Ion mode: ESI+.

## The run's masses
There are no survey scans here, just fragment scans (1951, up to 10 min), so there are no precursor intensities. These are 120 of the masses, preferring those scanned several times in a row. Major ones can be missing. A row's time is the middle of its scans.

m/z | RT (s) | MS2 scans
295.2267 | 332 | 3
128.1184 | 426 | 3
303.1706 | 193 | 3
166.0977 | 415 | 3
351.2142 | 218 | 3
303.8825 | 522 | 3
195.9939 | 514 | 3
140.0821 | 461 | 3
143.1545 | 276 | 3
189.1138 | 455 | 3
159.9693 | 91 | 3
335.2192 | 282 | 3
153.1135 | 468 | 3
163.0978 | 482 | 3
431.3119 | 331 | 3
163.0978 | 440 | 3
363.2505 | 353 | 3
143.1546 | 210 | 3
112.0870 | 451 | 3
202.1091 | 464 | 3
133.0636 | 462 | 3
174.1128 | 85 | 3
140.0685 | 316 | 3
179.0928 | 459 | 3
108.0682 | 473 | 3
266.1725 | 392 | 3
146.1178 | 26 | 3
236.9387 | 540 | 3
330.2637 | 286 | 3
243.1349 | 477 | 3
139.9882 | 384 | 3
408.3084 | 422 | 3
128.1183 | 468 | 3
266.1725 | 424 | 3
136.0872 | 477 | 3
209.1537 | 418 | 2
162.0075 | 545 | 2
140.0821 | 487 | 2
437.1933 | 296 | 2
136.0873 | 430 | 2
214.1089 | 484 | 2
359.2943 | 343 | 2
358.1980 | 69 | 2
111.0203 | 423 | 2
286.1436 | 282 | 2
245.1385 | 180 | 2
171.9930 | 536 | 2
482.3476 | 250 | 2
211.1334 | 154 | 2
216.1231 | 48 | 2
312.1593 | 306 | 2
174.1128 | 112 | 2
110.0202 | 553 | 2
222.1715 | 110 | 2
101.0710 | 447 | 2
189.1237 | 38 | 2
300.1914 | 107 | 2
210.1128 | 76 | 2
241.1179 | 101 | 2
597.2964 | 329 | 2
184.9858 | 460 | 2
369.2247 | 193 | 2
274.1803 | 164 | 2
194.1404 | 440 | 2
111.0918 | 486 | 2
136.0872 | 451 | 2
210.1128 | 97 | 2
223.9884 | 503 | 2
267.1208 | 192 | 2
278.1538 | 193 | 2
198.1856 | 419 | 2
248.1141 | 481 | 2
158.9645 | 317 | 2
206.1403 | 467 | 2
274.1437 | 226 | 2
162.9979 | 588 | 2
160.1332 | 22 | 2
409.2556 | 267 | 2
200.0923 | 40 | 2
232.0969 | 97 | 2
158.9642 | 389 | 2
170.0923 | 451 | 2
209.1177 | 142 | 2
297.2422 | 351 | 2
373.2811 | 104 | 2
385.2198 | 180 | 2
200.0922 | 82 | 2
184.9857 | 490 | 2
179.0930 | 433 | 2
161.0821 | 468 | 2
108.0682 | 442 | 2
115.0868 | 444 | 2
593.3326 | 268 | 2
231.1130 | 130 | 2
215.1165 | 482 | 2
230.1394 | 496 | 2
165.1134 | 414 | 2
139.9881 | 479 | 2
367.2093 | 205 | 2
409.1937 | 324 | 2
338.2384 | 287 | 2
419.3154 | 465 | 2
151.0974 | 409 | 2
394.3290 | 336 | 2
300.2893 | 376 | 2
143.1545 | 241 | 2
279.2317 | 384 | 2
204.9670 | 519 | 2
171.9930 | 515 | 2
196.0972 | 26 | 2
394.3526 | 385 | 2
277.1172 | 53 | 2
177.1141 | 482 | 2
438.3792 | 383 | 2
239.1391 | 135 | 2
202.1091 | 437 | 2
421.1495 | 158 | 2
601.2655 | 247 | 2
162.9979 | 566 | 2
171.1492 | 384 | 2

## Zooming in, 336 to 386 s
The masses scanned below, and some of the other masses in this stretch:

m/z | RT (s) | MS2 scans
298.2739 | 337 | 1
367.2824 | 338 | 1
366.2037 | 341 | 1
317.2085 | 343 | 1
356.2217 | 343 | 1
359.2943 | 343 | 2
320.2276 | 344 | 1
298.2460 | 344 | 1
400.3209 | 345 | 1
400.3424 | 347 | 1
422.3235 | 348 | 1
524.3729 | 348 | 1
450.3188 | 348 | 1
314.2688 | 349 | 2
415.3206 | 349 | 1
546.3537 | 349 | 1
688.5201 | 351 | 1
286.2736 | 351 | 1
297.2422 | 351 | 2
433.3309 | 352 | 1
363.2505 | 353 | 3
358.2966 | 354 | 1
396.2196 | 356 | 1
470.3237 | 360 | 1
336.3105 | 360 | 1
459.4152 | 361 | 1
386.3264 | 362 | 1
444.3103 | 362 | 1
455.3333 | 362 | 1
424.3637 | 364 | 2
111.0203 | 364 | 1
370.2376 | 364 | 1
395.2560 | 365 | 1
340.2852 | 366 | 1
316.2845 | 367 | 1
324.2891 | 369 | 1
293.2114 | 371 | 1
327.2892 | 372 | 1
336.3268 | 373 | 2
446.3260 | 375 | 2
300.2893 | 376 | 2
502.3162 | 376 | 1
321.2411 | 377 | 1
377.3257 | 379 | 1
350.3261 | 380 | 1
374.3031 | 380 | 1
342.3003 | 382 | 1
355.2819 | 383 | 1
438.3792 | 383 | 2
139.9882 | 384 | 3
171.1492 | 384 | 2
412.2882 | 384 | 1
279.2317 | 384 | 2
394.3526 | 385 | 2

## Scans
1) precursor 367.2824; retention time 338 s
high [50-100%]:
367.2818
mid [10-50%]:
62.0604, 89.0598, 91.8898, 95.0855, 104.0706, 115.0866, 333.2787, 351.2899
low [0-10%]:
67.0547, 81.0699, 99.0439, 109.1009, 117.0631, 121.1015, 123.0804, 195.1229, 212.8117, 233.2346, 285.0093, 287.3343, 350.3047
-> Best ion formula, uncertain: C20H40NaO4+. Another ion of the same compound would help confirm this.

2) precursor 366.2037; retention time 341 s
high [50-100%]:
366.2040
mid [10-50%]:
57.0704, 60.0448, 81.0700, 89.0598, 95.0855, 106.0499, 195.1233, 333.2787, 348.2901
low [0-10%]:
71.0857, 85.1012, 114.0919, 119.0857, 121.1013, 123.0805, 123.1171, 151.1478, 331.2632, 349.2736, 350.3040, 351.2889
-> Tentatively Piperolein B, O=C(CCCCCCC=Cc1ccc2c(c1)OCO2)N1CCCCC1 (C21H29NO3, [M+Na]+). Likely class: Benzodioxoles. Another ion of the same compound would help confirm this.
Fragment ions: 366.2040 = precursor | 151.1478 = C11H19+ | 123.1171 = C9H15+ | 123.0805 = C8H11O+ | 121.1013 = C9H13+ | 119.0857 = C9H11+ | 114.0919 = C6H12NO+ | 106.0499 = C3H8NO3+ | 95.0855 = C7H11+ | 85.1012 = C6H13+ | 81.0700 = C6H9+ | 71.0857 = C5H11+ | 60.0448 = C2H6NO+ | 57.0704 = C4H9+

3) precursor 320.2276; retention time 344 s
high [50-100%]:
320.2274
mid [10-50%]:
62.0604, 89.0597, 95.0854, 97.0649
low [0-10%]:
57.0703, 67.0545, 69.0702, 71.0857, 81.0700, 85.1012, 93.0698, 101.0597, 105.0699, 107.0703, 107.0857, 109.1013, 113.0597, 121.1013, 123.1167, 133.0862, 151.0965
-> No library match. Formula: undetermined. By mass alone: 133.0862 C6H13O3+, 113.0597 C6H9O2+, 109.1013 C8H13+, 107.0857 C8H11+, 107.0703 C4H11O3+, 105.0699 C8H9+, 101.0597 C5H9O2+, 97.0649 C6H9O+, 95.0854 C7H11+, 93.0698 C7H9+, 89.0597 C4H9O2+, 85.1012 C6H13+, 81.0700 C6H9+, 71.0857 C5H11+, 69.0702 C5H9+, 67.0545 C5H7+, 62.0604 C2H8NO+, 57.0703 C4H9+. Often a marker: 133.0862 (polyethylene glycol unit), 89.0597 (polyethylene glycol unit); isomers are possible.

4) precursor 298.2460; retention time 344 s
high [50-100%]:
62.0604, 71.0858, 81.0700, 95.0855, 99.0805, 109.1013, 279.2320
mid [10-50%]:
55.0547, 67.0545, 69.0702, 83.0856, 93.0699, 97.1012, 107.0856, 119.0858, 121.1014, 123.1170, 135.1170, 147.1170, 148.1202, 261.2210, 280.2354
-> Ion formula C18H33O3+; adduct and structure open. The selected precursor is its M+1 isotope peak.

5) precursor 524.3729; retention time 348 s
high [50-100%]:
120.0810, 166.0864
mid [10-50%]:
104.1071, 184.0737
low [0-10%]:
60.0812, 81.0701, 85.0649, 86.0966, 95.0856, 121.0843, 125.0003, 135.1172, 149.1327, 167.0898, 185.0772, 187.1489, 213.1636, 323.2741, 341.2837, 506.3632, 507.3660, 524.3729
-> Best ion formula, uncertain: C26H55NO7P+. A better scan would help confirm this.
Fragment ions: 524.3729 = precursor | 341.2837 = C24H37O+ | 184.0737 = C5H15NO4P+ | 166.0864 = C9H12NO2+ | 120.0810 = C8H10N+ | 104.1071 = C5H14NO+ | 86.0966 = C5H12N+

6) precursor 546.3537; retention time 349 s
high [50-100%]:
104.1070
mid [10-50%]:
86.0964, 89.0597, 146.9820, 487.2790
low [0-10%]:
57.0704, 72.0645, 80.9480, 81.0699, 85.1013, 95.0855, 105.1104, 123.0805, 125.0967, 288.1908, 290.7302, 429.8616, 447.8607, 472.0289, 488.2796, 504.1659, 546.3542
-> [M+Na]+ of C26H54NO7P. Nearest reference: LPC 18:0; the fit is partial. Branching and the place of the chain on the backbone are not determined. Compound class: lysophosphatidylcholine.
Fragment ions: 546.3542 = precursor | 487.2790 = C23H45NaO7P+ loss of C3H9N | 146.9820 = C2H5NaO4P+ | 104.1070 = C5H14NO+ | 95.0855 = C7H11+ | 86.0964 = C5H12N+ | 85.1013 = C6H13+ | 81.0699 = C6H9+ | 57.0704 = C4H9+

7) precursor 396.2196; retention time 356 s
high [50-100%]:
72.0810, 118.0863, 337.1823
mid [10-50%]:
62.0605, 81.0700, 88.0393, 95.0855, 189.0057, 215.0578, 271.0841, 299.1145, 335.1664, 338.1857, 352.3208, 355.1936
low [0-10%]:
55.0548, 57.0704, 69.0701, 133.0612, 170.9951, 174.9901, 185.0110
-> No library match. Formula: undetermined. By mass alone: 118.0863 C5H12NO2+, 95.0855 C7H11+, 88.0393 C3H6NO2+, 81.0700 C6H9+, 72.0810 C4H10N+, 69.0701 C5H9+, 62.0605 C2H8NO+, 57.0704 C4H9+, 55.0548 C4H7+.

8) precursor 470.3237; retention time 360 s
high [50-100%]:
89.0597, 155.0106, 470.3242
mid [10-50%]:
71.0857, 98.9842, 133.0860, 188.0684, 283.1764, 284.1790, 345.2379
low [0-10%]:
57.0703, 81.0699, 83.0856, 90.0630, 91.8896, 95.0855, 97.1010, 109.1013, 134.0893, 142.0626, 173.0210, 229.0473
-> Ion C27H45NNaO4+, likely [M+Na]+ of C27H45NO4; structure open. Likely class: Carboxylic acids and derivatives. Another ion of the same compound would help confirm this.
Fragment ions: 470.3242 = precursor | 229.0473 = C11H10NaO4+ | 188.0684 = C9H11NNaO2+ | 173.0210 = C8H6NaO3+ | 142.0626 = C8H9NNa+ | 109.1013 = C8H13+ | 97.1010 = C7H13+ | 95.0855 = C7H11+ | 83.0856 = C6H11+ | 81.0699 = C6H9+ | 71.0857 = C5H11+ | 57.0703 = C4H9+

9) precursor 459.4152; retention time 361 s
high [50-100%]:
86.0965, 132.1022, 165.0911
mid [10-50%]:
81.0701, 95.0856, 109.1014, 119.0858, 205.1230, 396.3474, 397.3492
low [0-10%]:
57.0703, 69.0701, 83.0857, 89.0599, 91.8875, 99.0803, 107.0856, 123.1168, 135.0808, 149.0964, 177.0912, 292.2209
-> Ion C26H55N2O4+, likely [M+NH4]+ of C26H51NO4; structure open.
Fragment ions: 396.3474 = C24H46NO3+ | 205.1230 = C13H17O2+ | 177.0912 = C11H13O2+ | 165.0911 = C10H13O2+ | 149.0964 = C10H13O+ | 135.0808 = C9H11O+ | 132.1022 = C6H14NO2+ | 123.1168 = C9H15+ | 119.0858 = C9H11+ | 109.1014 = C8H13+ | 107.0856 = C8H11+ | 99.0803 = C6H11O+ | 95.0856 = C7H11+ | 86.0965 = C5H12N+ | 83.0857 = C6H11+ | 81.0701 = C6H9+ | 69.0701 = C5H9+ | 57.0703 = C4H9+
Ranked candidates for C26H51NO4 [M+NH4]+: CCCCCCCCCCCCCCCCCC(O)CC(=O)NC(CC(C)C)C(=O)O (in silico) 13% | 2-(docosanoylamino)-3-hydroxybutanoic acid, CCCCCCCCCCCCCCCCCCCCCC(=O)NC(C(=O)O)C(C)O (in silico) 3% | something else 84%

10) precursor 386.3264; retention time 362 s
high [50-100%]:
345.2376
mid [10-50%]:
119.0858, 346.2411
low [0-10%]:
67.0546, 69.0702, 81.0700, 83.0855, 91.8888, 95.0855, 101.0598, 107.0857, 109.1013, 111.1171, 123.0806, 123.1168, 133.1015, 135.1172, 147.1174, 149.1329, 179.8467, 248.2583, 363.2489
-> Ion formula C22H44NO4+; adduct and structure open. Another ion of the same compound would help confirm this. Some main peaks are unassigned, so the spectrum may be mixed.

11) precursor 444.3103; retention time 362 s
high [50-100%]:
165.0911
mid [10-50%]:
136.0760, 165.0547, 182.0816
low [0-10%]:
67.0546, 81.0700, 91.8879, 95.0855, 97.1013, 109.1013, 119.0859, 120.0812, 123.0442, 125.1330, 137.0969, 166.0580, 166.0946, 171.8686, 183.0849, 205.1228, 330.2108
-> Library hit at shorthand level: FA 18:2 amide of tyrosine | C27H41NO4 | [M+H]+. Double-bond position and branching are not determined. Belongs to N-acyl amide.
Fragment ions: 205.1228 = C13H17O2+ | 182.0816 = C9H12NO3+ | 165.0911 = C10H13O2+ | 165.0547 = C9H9O3+ | 136.0760 = C8H10NO+ | 123.0442 = C7H7O2+ | 119.0859 = C9H11+ | 109.1013 = C8H13+ | 97.1013 = C7H13+ | 95.0855 = C7H11+ | 81.0700 = C6H9+ | 67.0546 = C5H7+

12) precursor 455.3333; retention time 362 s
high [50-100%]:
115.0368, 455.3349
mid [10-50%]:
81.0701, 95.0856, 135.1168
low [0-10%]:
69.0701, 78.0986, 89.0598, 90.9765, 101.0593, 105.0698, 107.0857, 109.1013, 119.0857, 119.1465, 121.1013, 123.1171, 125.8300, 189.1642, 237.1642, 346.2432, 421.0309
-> Best ion formula, uncertain: C24H48NaO6+. A better scan would help confirm this.
Fragment ions: 455.3349 = precursor | 189.1642 = C14H21+ | 135.1168 = C10H15+ | 123.1171 = C9H15+ | 121.1013 = C9H13+ | 119.0857 = C9H11+ | 115.0368 = C3H8NaO3+ | 109.1013 = C8H13+ | 107.0857 = C8H11+ | 105.0698 = C8H9+ | 101.0593 = C5H9O2+ | 95.0856 = C7H11+ | 81.0701 = C6H9+ | 69.0701 = C5H9+

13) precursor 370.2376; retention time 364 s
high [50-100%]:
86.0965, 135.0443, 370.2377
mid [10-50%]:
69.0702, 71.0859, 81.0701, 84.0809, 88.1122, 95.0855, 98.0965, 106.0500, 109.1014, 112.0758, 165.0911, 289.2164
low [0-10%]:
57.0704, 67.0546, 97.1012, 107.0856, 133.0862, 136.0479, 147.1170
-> Ion C23H32NO3+, likely [M+H]+ of C23H31NO3; structure open. Likely class: Benzodioxoles.
Fragment ions: 370.2377 = precursor | 289.2164 = C19H29O2+ loss of C4H3NO | 165.0911 = C10H13O2+ | 147.1170 = C11H15+ | 135.0443 = C8H7O2+ | 112.0758 = C6H10NO+ | 109.1014 = C8H13+ | 107.0856 = C8H11+ | 106.0500 = C3H8NO3+ | 98.0965 = C6H12N+ | 97.1012 = C7H13+ | 95.0855 = C7H11+ | 88.1122 = C5H14N+ | 86.0965 = C5H12N+ | 84.0809 = C5H10N+ | 81.0701 = C6H9+ | 71.0859 = C5H11+ | 69.0702 = C5H9+ | 67.0546 = C5H7+ | 57.0704 = C4H9+
Ranked candidates for C23H31NO3 [M+H]+: O=C(C=CC=CCCCCCCc1ccc2c(c1)OCO2)N1CCCCC1 45% | something else 55%

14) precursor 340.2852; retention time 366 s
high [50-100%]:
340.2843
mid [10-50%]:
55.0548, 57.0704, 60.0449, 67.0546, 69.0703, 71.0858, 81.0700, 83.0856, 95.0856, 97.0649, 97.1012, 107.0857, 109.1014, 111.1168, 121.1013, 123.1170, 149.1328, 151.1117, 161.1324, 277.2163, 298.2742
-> Ion formula C20H38NO3+; adduct and structure open.
Fragment ions: 340.2843 = precursor | 298.2742 = C18H36NO2+ loss of C2H2O | 277.2163 = C18H29O2+ | 161.1324 = C12H17+ | 151.1117 = C10H15O+ loss of C10H23NO2 | 149.1328 = C11H17+ loss of C9H21NO3 | 123.1170 = C9H15+ | 121.1013 = C9H13+ | 111.1168 = C8H15+ | 109.1014 = C8H13+ | 107.0857 = C8H11+ | 97.1012 = C7H13+ | 97.0649 = C6H9O+ | 95.0856 = C7H11+ | 83.0856 = C6H11+ | 81.0700 = C6H9+ | 71.0858 = C5H11+ | 69.0703 = C5H9+ | 67.0546 = C5H7+ | 60.0449 = C2H6NO+ | 57.0704 = C4H9+ | 55.0548 = C4H7+

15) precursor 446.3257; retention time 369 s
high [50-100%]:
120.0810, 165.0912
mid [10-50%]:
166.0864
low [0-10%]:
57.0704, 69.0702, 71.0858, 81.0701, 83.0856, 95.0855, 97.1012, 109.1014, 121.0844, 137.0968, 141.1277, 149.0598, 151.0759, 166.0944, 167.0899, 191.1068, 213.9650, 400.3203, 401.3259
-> Ion formula C27H44NO4+; adduct and structure open. Likely class: Carboxylic acids and derivatives.
Fragment ions: 400.3203 = C26H42NO2+ loss of CH2O2 | 166.0864 = C9H12NO2+ | 165.0912 = C10H13O2+ | 120.0810 = C8H10N+ | 95.0855 = C7H11+ | 81.0701 = C6H9+ | 69.0702 = C5H9+ | 57.0704 = C4H9+

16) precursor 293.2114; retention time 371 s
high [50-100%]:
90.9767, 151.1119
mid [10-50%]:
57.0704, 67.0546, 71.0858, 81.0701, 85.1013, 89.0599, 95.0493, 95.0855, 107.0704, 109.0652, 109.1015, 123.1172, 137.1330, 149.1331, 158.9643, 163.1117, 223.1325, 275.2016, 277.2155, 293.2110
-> Best ion formula, uncertain: C18H29O3+. This spectrum alone may not be enough to confirm it.
Fragment ions: 293.2110 = precursor | 275.2016 = C18H27O2+ loss of H2O | 223.1325 = C13H19O3+ loss of C5H10 | 163.1117 = C11H15O+ loss of C7H14O2 | 151.1119 = C10H15O+ loss of C8H14O2 | 149.1331 = C11H17+ loss of C7H12O3 | 137.1330 = C10H17+ loss of C8H12O3 | 123.1172 = C9H15+ loss of C9H14O3 | 109.1015 = C8H13+ loss of C10H16O3 | 109.0652 = C7H9O+ loss of C11H20O2 | 107.0704 = C4H11O3+ loss of C14H18 | 95.0855 = C7H11+ loss of C11H18O3 | 95.0493 = C6H7O+ loss of C12H22O2 | 85.1013 = C6H13+ | 81.0701 = C6H9+ | 71.0858 = C5H11+ | 67.0546 = C5H7+ | 57.0704 = C4H9+

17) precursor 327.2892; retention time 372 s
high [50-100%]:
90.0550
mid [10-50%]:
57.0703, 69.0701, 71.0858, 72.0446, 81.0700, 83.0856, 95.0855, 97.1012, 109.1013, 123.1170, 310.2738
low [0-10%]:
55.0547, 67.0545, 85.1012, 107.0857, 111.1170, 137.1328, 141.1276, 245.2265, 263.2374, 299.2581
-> Ion C20H39O3+, likely [M+H]+ of C20H38O3; structure open.
Fragment ions: 299.2581 = C18H35O3+ loss of C2H4 | 263.2374 = C18H31O+ | 245.2265 = C18H29+ | 141.1276 = C9H17O+ loss of C11H22O2 | 137.1328 = C10H17+ loss of C10H22O3 | 123.1170 = C9H15+ | 111.1170 = C8H15+ | 109.1013 = C8H13+ | 107.0857 = C8H11+ | 97.1012 = C7H13+ | 95.0855 = C7H11+ | 85.1012 = C6H13+ | 83.0856 = C6H11+ | 81.0700 = C6H9+ | 71.0858 = C5H11+ | 69.0701 = C5H9+ | 67.0545 = C5H7+ | 57.0703 = C4H9+ | 55.0547 = C4H7+
Ranked candidates for C20H38O3 [M+H]+: ethyl 8-(3-octyloxiran-2-yl)octanoate, CCCCCCCCC1OC1CCCCCCCC(=O)OCC 15% | something else 85%

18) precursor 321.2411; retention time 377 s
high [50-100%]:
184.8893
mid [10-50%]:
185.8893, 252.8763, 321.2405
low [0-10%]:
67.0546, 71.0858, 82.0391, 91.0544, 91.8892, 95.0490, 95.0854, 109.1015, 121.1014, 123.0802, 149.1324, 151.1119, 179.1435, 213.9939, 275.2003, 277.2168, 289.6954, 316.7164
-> Best ion formula, uncertain: C18H34NaO3+. A better scan would help confirm this. Some main peaks are unassigned, so the spectrum may be mixed.

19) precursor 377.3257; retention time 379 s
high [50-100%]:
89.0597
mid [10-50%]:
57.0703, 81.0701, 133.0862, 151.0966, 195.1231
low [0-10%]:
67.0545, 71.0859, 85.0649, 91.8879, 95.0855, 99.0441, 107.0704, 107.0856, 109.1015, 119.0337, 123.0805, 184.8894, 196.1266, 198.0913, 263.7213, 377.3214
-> [M+H]+ of C21H44O5; a weak lead is 2-[2-[2-(2-tridecoxyethoxy)ethoxy]ethoxy]ethanol, CCCCCCCCCCCCCOCCOCCOCCOCCO or something close to it. Likely class: Organooxygen compounds.
Fragment ions: 195.1231 = C8H19O5+ loss of C13H26 | 151.0966 = C6H15O4+ | 123.0805 = C8H11O+ | 109.1015 = C8H13+ | 107.0856 = C8H11+ | 107.0704 = C4H11O3+ | 99.0441 = C5H7O2+ | 95.0855 = C7H11+ | 85.0649 = C5H9O+ | 81.0701 = C6H9+ | 71.0859 = C5H11+ | 67.0545 = C5H7+ | 57.0703 = C4H9+

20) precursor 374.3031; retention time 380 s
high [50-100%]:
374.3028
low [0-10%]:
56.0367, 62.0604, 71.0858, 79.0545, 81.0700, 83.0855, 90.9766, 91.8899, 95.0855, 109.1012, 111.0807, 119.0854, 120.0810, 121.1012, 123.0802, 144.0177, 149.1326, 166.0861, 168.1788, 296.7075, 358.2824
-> Ion formula C22H41NNaO2+; adduct and structure open. Another ion of the same compound would help confirm this.
Fragment ions: 374.3028 = precursor | 149.1326 = C11H17+ | 123.0802 = C8H11O+ | 121.1012 = C9H13+ | 120.0810 = C8H10N+ | 119.0854 = C9H11+ | 111.0807 = C7H11O+ | 109.1012 = C8H13+ | 95.0855 = C7H11+ | 83.0855 = C6H11+ | 81.0700 = C6H9+ | 79.0545 = C6H7+ | 71.0858 = C5H11+ | 62.0604 = C2H8NO+

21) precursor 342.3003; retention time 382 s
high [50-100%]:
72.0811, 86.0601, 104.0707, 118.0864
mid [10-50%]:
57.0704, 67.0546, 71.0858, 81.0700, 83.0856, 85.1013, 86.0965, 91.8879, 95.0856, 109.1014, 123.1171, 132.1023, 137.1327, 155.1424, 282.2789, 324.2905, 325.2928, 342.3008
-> [M+H]+ of C20H39NO3; a weak lead is 2-(pentadecanoylamino)pentanoic acid, CCCCCCCCCCCCCCC(=O)NC(CCC)C(=O)O or something close to it.
Fragment ions: 342.3008 = precursor | 324.2905 = C20H38NO2+ loss of H2O | 282.2789 = C18H36NO+ loss of C2H4O2 | 155.1424 = C10H19O+ loss of C10H21NO2 | 137.1327 = C10H17+ | 132.1023 = C6H14NO2+ | 123.1171 = C9H15+ | 118.0864 = C5H12NO2+ | 109.1014 = C8H13+ | 104.0707 = C4H10NO2+ | 95.0856 = C7H11+ | 86.0965 = C5H12N+ | 86.0601 = C4H8NO+ | 85.1013 = C6H13+ | 83.0856 = C6H11+ | 81.0700 = C6H9+ | 72.0811 = C4H10N+ | 71.0858 = C5H11+ | 67.0546 = C5H7+ | 57.0704 = C4H9+
Ranked candidates for C20H39NO3 [M+H]+: 2-(pentadecanoylamino)pentanoic acid, CCCCCCCCCCCCCCC(=O)NC(CCC)C(=O)O 7% | Leu-C14:0, CCCCCCCCCCCCCC(=O)NC(CC(C)C)C(=O)O 4% | something else 89%

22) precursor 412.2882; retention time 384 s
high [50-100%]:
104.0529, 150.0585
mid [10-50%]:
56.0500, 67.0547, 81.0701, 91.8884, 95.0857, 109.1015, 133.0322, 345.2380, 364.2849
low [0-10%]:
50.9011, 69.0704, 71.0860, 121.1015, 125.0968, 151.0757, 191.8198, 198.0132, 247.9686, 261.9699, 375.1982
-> C23H41NO3S, [M+H]+: FA 18:2 amide of methionine or an isomer (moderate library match). Class: N-acyl amide.
Fragment ions: 364.2849 = C22H38NO3+ loss of CH4S | 150.0585 = C5H12NO2S+ | 133.0322 = C5H9O2S+ | 121.1015 = C9H13+ | 109.1015 = C8H13+ | 104.0529 = C4H10NS+ | 95.0857 = C7H11+ | 81.0701 = C6H9+ | 71.0860 = C5H11+ | 69.0704 = C5H9+ | 67.0547 = C5H7+ | 56.0500 = C3H6N+

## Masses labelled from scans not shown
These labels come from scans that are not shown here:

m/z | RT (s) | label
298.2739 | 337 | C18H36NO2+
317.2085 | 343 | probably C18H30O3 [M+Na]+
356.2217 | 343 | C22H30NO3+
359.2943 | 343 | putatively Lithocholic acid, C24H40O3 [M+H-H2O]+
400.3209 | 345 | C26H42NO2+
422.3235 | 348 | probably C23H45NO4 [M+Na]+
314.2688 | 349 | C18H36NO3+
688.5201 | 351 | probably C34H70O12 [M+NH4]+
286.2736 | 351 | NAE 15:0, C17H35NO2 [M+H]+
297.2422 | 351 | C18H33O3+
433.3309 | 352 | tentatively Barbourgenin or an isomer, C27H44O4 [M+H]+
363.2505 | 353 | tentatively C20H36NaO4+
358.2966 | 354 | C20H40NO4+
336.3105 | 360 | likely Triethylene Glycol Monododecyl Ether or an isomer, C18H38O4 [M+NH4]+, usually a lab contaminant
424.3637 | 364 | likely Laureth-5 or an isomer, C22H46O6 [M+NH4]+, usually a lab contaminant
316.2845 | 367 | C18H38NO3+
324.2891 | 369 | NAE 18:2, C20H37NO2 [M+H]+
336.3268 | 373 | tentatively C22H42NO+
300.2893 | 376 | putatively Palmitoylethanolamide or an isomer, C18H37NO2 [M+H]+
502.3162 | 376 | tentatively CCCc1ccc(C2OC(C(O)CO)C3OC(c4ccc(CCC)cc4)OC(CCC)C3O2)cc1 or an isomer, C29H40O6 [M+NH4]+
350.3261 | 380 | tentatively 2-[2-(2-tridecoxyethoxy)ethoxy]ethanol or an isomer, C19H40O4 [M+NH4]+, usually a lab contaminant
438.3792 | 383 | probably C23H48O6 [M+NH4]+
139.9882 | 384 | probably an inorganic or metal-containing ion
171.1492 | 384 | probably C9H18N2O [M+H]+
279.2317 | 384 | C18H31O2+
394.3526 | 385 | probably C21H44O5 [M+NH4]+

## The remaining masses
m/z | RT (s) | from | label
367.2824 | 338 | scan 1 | tentatively C20H40NaO4+
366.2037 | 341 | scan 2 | tentatively Piperolein B, C21H29NO3 [M+Na]+
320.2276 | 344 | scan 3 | unknown
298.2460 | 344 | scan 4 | perhaps an isotope peak of C18H33O3+
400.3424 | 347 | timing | probably [M+H]+ of the molecule that gives 422.3235 (C23H45NO4)
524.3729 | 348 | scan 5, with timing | probably [M+H]+ of the molecule that gives 546.3537 (tentatively LPC 18:0 or an isomer)
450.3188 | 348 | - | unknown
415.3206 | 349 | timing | probably [M+H-H2O]+ of the molecule that gives 433.3309 (tentatively Barbourgenin or an isomer)
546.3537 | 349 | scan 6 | tentatively LPC 18:0 or an isomer, C26H54NO7P [M+Na]+
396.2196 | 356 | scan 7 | unknown
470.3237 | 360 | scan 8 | probably C27H45NO4 [M+Na]+
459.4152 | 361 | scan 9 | probably C26H51NO4 [M+NH4]+
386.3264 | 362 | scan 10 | probably C22H44NO4+ (the spectrum may be mixed)
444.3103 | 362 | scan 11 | putatively FA 18:2 amide of tyrosine, C27H41NO4 [M+H]+
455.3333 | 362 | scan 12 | tentatively C24H48NaO6+
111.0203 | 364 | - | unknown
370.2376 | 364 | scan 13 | probably C23H31NO3 [M+H]+
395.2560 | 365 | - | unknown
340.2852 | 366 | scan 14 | C20H38NO3+
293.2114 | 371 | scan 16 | tentatively C18H29O3+
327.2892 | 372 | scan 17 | probably C20H38O3 [M+H]+
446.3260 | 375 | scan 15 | C27H44NO4+
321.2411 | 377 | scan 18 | tentatively C18H34NaO3+ (the spectrum may be mixed)
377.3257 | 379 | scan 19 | tentatively 2-[2-[2-(2-tridecoxyethoxy)ethoxy]ethoxy]ethanol or an isomer, C21H44O5 [M+H]+, usually a lab contaminant
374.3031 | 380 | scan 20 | probably C22H41NNaO2+
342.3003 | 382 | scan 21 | tentatively 2-(pentadecanoylamino)pentanoic acid or an isomer, C20H39NO3 [M+H]+
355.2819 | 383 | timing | probably [M+Na]+ of the molecule that gives 350.3261 (tentatively 2-[2-(2-tridecoxyethoxy)ethoxy]ethanol or an isomer), usually a lab contaminant
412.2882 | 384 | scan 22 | tentatively FA 18:2 amide of methionine or an isomer, C23H41NO3S [M+H]+

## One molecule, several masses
- At 348 s, 2 masses probably come from one molecule, C23H45NO4: 422.3235 [M+Na]+ and 400.3424 [M+H]+.
- At 349 s, 2 masses probably come from one molecule, tentatively LPC 18:0 or an isomer (C26H54NO7P): 546.3537 [M+Na]+ and 524.3729 [M+H]+.
- At 352 s, 2 masses probably come from one molecule, tentatively Barbourgenin or an isomer (C27H44O4): 433.3309 [M+H]+ and 415.3206 [M+H-H2O]+.
- At 380 s, 2 masses probably come from one molecule, tentatively 2-[2-(2-tridecoxyethoxy)ethoxy]ethanol or an isomer (C19H40O4), usually a lab contaminant: 350.3261 [M+NH4]+ and 355.2819 [M+Na]+.